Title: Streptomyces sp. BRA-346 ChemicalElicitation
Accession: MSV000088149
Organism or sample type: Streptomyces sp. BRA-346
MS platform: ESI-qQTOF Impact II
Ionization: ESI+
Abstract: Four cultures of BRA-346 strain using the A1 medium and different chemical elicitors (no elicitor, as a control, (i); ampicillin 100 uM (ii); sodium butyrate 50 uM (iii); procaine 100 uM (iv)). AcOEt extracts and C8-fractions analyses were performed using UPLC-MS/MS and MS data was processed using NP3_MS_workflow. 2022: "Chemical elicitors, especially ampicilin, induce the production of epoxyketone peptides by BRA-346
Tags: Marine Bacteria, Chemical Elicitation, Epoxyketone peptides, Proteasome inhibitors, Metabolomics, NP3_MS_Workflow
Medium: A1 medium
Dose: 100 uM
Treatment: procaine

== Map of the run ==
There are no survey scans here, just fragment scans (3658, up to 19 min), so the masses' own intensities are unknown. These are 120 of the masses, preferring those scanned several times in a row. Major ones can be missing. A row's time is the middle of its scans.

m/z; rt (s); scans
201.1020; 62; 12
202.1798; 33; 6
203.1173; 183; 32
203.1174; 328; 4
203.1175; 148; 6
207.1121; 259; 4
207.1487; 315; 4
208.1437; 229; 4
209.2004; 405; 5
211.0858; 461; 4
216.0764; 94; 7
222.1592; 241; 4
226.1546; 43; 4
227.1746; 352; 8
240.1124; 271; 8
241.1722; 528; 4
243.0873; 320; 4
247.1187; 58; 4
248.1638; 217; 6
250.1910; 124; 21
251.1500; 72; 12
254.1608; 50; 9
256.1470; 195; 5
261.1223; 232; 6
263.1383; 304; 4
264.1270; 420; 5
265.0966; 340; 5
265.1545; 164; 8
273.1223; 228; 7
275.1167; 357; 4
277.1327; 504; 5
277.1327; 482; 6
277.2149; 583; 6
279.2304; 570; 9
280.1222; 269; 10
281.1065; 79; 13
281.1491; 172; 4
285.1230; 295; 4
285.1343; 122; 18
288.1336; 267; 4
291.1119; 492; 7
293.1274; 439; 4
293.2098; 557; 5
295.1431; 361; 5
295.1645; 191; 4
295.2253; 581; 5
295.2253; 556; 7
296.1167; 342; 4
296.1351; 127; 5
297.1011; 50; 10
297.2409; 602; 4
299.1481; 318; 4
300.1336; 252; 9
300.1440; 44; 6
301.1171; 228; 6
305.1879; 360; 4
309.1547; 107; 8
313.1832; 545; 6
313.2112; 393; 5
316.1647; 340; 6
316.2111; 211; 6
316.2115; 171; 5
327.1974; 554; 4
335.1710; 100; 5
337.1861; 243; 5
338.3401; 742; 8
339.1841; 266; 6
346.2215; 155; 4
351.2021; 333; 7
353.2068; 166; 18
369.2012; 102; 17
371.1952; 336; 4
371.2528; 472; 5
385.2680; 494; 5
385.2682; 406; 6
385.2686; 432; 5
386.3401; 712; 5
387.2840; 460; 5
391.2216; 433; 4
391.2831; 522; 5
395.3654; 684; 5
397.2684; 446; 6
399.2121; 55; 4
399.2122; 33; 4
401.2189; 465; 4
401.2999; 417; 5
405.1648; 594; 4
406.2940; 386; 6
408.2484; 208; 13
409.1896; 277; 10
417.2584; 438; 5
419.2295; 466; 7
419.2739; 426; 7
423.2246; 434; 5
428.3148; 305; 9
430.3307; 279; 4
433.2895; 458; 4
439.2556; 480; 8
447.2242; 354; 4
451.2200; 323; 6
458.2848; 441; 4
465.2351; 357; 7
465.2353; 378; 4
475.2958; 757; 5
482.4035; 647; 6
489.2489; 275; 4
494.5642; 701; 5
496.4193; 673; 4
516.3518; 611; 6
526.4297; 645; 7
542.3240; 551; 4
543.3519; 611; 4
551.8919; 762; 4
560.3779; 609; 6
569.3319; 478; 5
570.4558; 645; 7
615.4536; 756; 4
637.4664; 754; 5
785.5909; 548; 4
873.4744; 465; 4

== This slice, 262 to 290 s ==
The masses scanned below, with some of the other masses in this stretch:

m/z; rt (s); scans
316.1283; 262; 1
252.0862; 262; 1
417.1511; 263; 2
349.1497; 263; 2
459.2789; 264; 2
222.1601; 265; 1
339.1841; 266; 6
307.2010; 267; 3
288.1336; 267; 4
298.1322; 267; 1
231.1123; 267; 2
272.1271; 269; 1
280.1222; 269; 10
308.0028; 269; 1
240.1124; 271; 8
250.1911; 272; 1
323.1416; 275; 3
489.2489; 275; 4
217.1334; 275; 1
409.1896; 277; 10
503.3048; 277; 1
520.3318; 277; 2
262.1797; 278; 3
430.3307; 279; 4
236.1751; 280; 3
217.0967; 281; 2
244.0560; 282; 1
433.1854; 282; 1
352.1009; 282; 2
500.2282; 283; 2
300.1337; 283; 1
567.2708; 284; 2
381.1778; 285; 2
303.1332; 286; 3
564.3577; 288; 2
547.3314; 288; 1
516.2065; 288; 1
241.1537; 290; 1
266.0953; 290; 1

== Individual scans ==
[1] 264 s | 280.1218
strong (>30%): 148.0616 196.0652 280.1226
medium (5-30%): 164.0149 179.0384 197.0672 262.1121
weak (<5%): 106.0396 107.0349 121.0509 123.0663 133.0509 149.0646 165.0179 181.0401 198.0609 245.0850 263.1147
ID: Likely formula C12H17N5OS ([M+H]+, ion C12H18N5OS+).
Peak assignments: 280.1226 = C12H18N5OS+ precursor; 262.1121 = C12H16N5S+ loss of H2O; 196.0652 = C7H10N5S+ loss of C5H8O; 179.0384 = C7H7N4S+; 148.0616 = C6H6N5+; 123.0663 = C5H7N4+

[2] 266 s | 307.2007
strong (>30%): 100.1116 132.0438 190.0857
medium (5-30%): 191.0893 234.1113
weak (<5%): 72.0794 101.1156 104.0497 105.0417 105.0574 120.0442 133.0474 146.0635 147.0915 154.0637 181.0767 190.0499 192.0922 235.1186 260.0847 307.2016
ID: Likely formula C17H26N2O3 ([M+H]+, ion C17H27N2O3+).
Peak assignments: 307.2016 = C17H27N2O3+ precursor; 234.1113 = C13H16NO3+ loss of C4H11N; 190.0857 = C11H12NO2+; 132.0438 = C8H6NO+; 100.1116 = C6H14N+
Possible structures for C17H26N2O3 [M+H]+ (probability): CCN(CC)CCOC(=O)c1ccc(NCCC(C)=O)cc1 (in silico) 0.20; other 0.80

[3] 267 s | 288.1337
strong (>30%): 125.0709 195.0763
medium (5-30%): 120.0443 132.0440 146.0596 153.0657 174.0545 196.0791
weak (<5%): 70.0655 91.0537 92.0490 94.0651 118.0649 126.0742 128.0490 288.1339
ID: The ion is C15H18N3O3+.
Peak assignments: 288.1339 = C15H18N3O3+ precursor; 195.0763 = C9H11N2O3+ loss of C6H7N; 174.0545 = C10H8NO2+; 153.0657 = C7H9N2O2+; 146.0596 = C9H8NO+; 132.0440 = C8H6NO+; 125.0709 = C6H9N2O+; 120.0443 = C7H6NO+

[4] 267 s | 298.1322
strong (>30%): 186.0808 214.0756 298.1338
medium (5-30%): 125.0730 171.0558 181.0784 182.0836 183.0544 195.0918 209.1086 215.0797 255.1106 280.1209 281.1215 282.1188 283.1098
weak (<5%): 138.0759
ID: The ion is C12H20N5O2S+. This ion alone may not settle the call.
Peak assignments: 298.1338 = C12H20N5O2S+ precursor; 283.1098 = C11H17N5O2S+•; 280.1209 = C12H18N5OS+ loss of H2O; 214.0756 = C7H12N5OS+ loss of C5H8O; 209.1086 = C11H17N2S+ loss of CH3N3O2; 195.0918 = C5H15N4O2S+; 186.0808 = C6H12N5S+; 181.0784 = C9H13N2S+; 171.0558 = C10H7N2O+; 138.0759 = C5H8N5+

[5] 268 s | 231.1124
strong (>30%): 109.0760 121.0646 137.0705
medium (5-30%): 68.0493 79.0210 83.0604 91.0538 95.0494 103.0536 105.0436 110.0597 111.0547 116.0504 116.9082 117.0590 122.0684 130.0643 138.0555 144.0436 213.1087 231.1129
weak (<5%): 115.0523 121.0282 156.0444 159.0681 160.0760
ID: Likely formula C13H14N2O2 ([M+H]+, ion C13H15N2O2+). Likely class: Phenol ethers. This scan alone may not settle the call.
Peak assignments: 231.1129 = C13H15N2O2+ precursor; 160.0760 = C10H10NO+ loss of C3H5NO; 144.0436 = C9H6NO+ loss of C4H9NO; 138.0555 = C7H8NO2+ loss of C6H7N; 137.0705 = C7H9N2O+ loss of C6H6O; 130.0643 = C9H8N+; 121.0646 = C8H9O+; 121.0282 = C7H5O2+; 111.0547 = C5H7N2O+; 110.0597 = C6H8NO+; 109.0760 = C6H9N2+; 105.0436 = C6H5N2+; 103.0536 = C8H7+; 95.0494 = C6H7O+; 91.0538 = C7H7+; 83.0604 = C4H7N2+; 68.0493 = C4H6N+
Possible structures for C13H14N2O2 [M+H]+ (probability): 6-methyl-2-(2-phenoxyethyl)pyridazin-3-one, Cc1ccc(=O)n(CCOc2ccccc2)n1 0.13; other 0.87

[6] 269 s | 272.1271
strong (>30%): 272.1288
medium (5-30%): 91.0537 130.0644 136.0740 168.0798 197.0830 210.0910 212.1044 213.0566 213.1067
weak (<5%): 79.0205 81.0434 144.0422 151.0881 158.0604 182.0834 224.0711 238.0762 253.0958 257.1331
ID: Likely formula C16H17NO3 ([M+H]+, ion C16H18NO3+).

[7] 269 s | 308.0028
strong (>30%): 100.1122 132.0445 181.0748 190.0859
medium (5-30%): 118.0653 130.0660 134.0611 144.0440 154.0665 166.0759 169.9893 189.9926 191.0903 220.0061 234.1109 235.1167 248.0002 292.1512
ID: Low-mass fragments fit 100.1122 C6H14N+. No formula scored well. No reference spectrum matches.

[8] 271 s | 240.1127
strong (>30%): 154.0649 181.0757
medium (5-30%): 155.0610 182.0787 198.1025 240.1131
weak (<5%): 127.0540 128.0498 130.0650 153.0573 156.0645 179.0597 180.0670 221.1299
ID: Likely formula C14H13N3O ([M+H]+, ion C14H14N3O+).
Peak assignments: 240.1131 = C14H14N3O+ precursor; 198.1025 = C12H12N3+ loss of C2H2O; 181.0757 = C12H9N2+ loss of C2H5NO; 155.0610 = C10H7N2+ loss of C4H7NO; 154.0649 = C11H8N+ loss of C3H6N2O
Possible structures for C14H13N3O [M+H]+ (probability): CC(=O)NCc1nccc2c1[nH]c1ccccc12 (in silico) 0.17; N-[3-(5-cyano-1H-indol-3-yl)prop-2-enyl]acetamide, CC(=O)NCC=Cc1c[nH]c2ccc(C#N)cc12 0.04; other 0.79

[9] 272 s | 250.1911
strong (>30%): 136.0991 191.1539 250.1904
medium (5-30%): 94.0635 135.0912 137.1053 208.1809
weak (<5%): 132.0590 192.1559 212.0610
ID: Likely formula C14H23N3O ([M+H]+, ion C14H24N3O+).
Peak assignments: 250.1904 = C14H24N3O+ precursor; 208.1809 = C12H22N3+ loss of C2H2O; 191.1539 = C12H19N2+ loss of C2H5NO; 136.0991 = C8H12N2+•; 135.0912 = C8H11N2+
Possible structures for C14H23N3O [M+H]+ (probability): CC(=O)NCCCCCc1nc(C)c(C)nc1C (in silico) 0.15; other 0.85

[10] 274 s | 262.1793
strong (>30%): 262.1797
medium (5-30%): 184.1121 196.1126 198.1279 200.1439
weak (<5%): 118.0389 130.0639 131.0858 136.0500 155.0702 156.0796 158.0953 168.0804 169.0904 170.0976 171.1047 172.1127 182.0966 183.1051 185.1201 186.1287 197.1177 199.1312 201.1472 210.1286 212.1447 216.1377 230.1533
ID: The ion is C16H24NO2+.
Peak assignments: 262.1797 = C16H24NO2+ precursor; 230.1533 = C15H20NO+ loss of CH4O; 216.1377 = C14H18NO+ loss of C2H6O; 210.1286 = C15H16N+; 200.1439 = C14H18N+ loss of C2H6O2; 198.1279 = C14H16N+; 196.1126 = C14H14N+; 185.1201 = C13H15N+•; 184.1121 = C13H14N+; 183.1051 = C13H13N+•; 182.0966 = C13H12N+; 172.1127 = C12H14N+ loss of C4H10O2; 158.0953 = C11H12N+; 131.0858 = C10H11+; 130.0639 = C9H8N+

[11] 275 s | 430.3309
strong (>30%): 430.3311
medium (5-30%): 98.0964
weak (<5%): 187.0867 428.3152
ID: Best ion formula, uncertain: C27H44NO3+.
Peak assignments: 430.3311 = C27H44NO3+ precursor; 98.0964 = C6H12N+

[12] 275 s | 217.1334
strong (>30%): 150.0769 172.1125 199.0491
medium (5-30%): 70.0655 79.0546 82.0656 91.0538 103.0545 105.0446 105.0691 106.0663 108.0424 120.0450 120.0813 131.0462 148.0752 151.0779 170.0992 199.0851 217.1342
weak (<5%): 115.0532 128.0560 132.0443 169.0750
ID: Best ion formula, uncertain: C13H17N2O+.
Peak assignments: 217.1342 = C13H17N2O+ precursor; 172.1125 = C12H14N+ loss of CH3NO; 169.0750 = C11H9N2+; 148.0752 = C9H10NO+ loss of C4H7N; 132.0443 = C8H6NO+ loss of C5H11N; 120.0813 = C8H10N+ loss of C5H7NO; 120.0450 = C7H6NO+ loss of C6H11N; 115.0532 = C9H7+; 105.0691 = C8H9+; 105.0446 = C6H5N2+; 103.0545 = C8H7+; 91.0538 = C7H7+; 82.0656 = C5H8N+; 79.0546 = C6H7+; 70.0655 = C4H8N+

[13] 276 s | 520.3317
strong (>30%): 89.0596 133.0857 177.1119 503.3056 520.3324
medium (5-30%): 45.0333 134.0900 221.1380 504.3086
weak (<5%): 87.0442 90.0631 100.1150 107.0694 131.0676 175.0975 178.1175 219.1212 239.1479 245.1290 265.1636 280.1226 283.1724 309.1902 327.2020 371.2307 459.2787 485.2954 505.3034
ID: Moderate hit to undecaethylene glycol, C(COCCO)OCCOCCOCCOCCOCCOCCOCCOCCOCCO; C22H46O12 as [M+NH4]+. The formula is firmer than the structure.
Peak assignments: 520.3324 = C22H50NO12+ precursor; 503.3056 = C22H47O12+ loss of NH3; 221.1380 = C10H21O5+; 177.1119 = C8H17O4+; 133.0857 = C6H13O3+; 89.0596 = C4H9O2+; 87.0442 = C4H7O2+

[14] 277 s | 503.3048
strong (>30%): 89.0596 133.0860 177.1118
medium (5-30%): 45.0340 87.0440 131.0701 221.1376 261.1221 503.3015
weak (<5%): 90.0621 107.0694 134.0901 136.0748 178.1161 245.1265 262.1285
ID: Comes out with scan 13, and the two masses fit one molecule, C22H46O12, as [M+NH4]+ there and [M+H]+ here. Neutral formula C22H46O12 ([M+H]+); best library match undecaethylene glycol, SMILES OCCOCCOCCOCCOCCOCCOCCOCCOCCOCCOCCO. (Organic oxygen compounds > Organooxygen compounds).
Peak assignments: 503.3015 = C22H47O12+ precursor; 221.1376 = C10H21O5+; 177.1118 = C8H17O4+; 133.0860 = C6H13O3+; 131.0701 = C6H11O3+; 107.0694 = C4H11O3+; 89.0596 = C4H9O2+; 87.0440 = C4H7O2+

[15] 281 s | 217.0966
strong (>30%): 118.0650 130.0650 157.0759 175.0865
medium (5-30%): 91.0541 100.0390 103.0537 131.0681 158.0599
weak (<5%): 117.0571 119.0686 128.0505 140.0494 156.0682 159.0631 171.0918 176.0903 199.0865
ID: The ion is C12H13N2O2+. Likely class: Indoles and derivatives.
Peak assignments: 175.0865 = C10H11N2O+ loss of C2H2O; 158.0599 = C10H8NO+ loss of C2H5NO; 157.0759 = C10H9N2+ loss of C2H4O2; 130.0650 = C9H8N+ loss of C3H5NO2; 118.0650 = C8H8N+ loss of C4H5NO2; 103.0537 = C8H7+; 100.0390 = C4H6NO2+; 91.0541 = C7H7+

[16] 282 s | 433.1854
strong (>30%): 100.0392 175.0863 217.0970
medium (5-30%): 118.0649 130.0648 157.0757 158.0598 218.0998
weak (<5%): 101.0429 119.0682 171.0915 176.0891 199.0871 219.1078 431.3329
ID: The ion is C24H25N4O4+. Likely class: Indoles and derivatives.
Peak assignments: 217.0970 = C12H13N2O2+; 175.0863 = C10H11N2O+; 158.0598 = C10H8NO+; 157.0757 = C10H9N2+; 130.0648 = C9H8N+; 118.0649 = C8H8N+; 100.0392 = C4H6NO2+

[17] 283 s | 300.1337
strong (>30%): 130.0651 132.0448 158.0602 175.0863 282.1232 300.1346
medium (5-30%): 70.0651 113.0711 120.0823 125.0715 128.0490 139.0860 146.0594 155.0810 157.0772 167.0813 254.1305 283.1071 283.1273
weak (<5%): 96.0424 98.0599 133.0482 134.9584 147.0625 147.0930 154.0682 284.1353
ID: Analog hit: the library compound | CC(C)CC1NC(=O)C2CC3(O)c4ccccc4NC3N2C1=O | [M+H]+ | delta -16.0313 | -CH4. (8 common, 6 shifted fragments) Likely C16H17N3O3, observed as [M+H]+. The formula is firmer than the structure.
Peak assignments: 300.1346 = C16H18N3O3+ precursor; 282.1232 = C16H16N3O2+ loss of H2O; 175.0863 = C10H11N2O+; 167.0813 = C8H11N2O2+; 158.0602 = C10H8NO+; 155.0810 = C7H11N2O2+; 146.0594 = C9H8NO+; 139.0860 = C7H11N2O+; 132.0448 = C8H6NO+; 130.0651 = C9H8N+; 128.0490 = C9H6N+; 70.0651 = C4H8N+

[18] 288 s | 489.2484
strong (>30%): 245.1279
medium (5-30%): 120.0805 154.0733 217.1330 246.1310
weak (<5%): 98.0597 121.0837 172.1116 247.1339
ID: The ion is C28H33N4O4+. Likely class: Carboxylic acids and derivatives.
Peak assignments: 245.1279 = C14H17N2O2+; 217.1330 = C13H17N2O+; 120.0805 = C8H10N+

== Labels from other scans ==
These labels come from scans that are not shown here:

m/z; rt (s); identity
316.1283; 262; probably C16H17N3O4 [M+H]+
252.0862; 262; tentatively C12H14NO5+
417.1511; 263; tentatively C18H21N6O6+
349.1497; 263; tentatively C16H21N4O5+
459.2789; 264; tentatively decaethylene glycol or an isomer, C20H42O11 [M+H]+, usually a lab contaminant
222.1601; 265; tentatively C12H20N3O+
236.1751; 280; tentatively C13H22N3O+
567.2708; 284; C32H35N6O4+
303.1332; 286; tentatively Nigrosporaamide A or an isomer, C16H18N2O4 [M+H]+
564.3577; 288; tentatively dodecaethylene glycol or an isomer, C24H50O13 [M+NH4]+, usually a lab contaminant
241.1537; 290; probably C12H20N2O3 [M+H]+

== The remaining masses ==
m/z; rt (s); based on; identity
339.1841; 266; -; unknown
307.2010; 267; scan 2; probably C17H26N2O3 [M+H]+
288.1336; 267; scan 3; C15H18N3O3+
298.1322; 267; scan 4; probably C12H20N5O2S+
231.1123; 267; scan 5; probably C13H14N2O2 [M+H]+
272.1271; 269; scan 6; probably C16H17NO3 [M+H]+
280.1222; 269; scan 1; probably C12H17N5OS [M+H]+
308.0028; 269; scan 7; unknown
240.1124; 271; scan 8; probably C14H13N3O [M+H]+
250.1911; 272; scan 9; probably C14H23N3O [M+H]+
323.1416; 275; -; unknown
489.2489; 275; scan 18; C28H33N4O4+
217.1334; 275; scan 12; tentatively C13H17N2O+
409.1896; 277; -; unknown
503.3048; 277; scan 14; putatively undecaethylene glycol, C22H46O12 [M+H]+, usually a lab contaminant
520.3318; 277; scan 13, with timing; probably [M+NH4]+ of the molecule that gives 503.3048 (putatively undecaethylene glycol), usually a lab contaminant
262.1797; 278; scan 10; C16H24NO2+
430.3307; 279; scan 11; tentatively C27H44NO3+
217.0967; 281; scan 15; C12H13N2O2+
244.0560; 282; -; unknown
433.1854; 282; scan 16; C24H25N4O4+
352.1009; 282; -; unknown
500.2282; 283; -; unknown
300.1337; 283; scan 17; probably C16H17N3O3 [M+H]+
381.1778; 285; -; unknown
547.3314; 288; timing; probably [M+H]+ of the molecule that gives 564.3577 (tentatively dodecaethylene glycol or an isomer), usually a lab contaminant
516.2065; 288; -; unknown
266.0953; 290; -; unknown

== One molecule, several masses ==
- At 277 s, 2 masses probably come from one molecule, putatively undecaethylene glycol (C22H46O12), usually a lab contaminant: 503.3048 [M+H]+ and 520.3318 [M+NH4]+.
- At 288 s, 2 masses probably come from one molecule, tentatively dodecaethylene glycol or an isomer (C24H50O13), usually a lab contaminant: 564.3577 [M+NH4]+ and 547.3314 [M+H]+.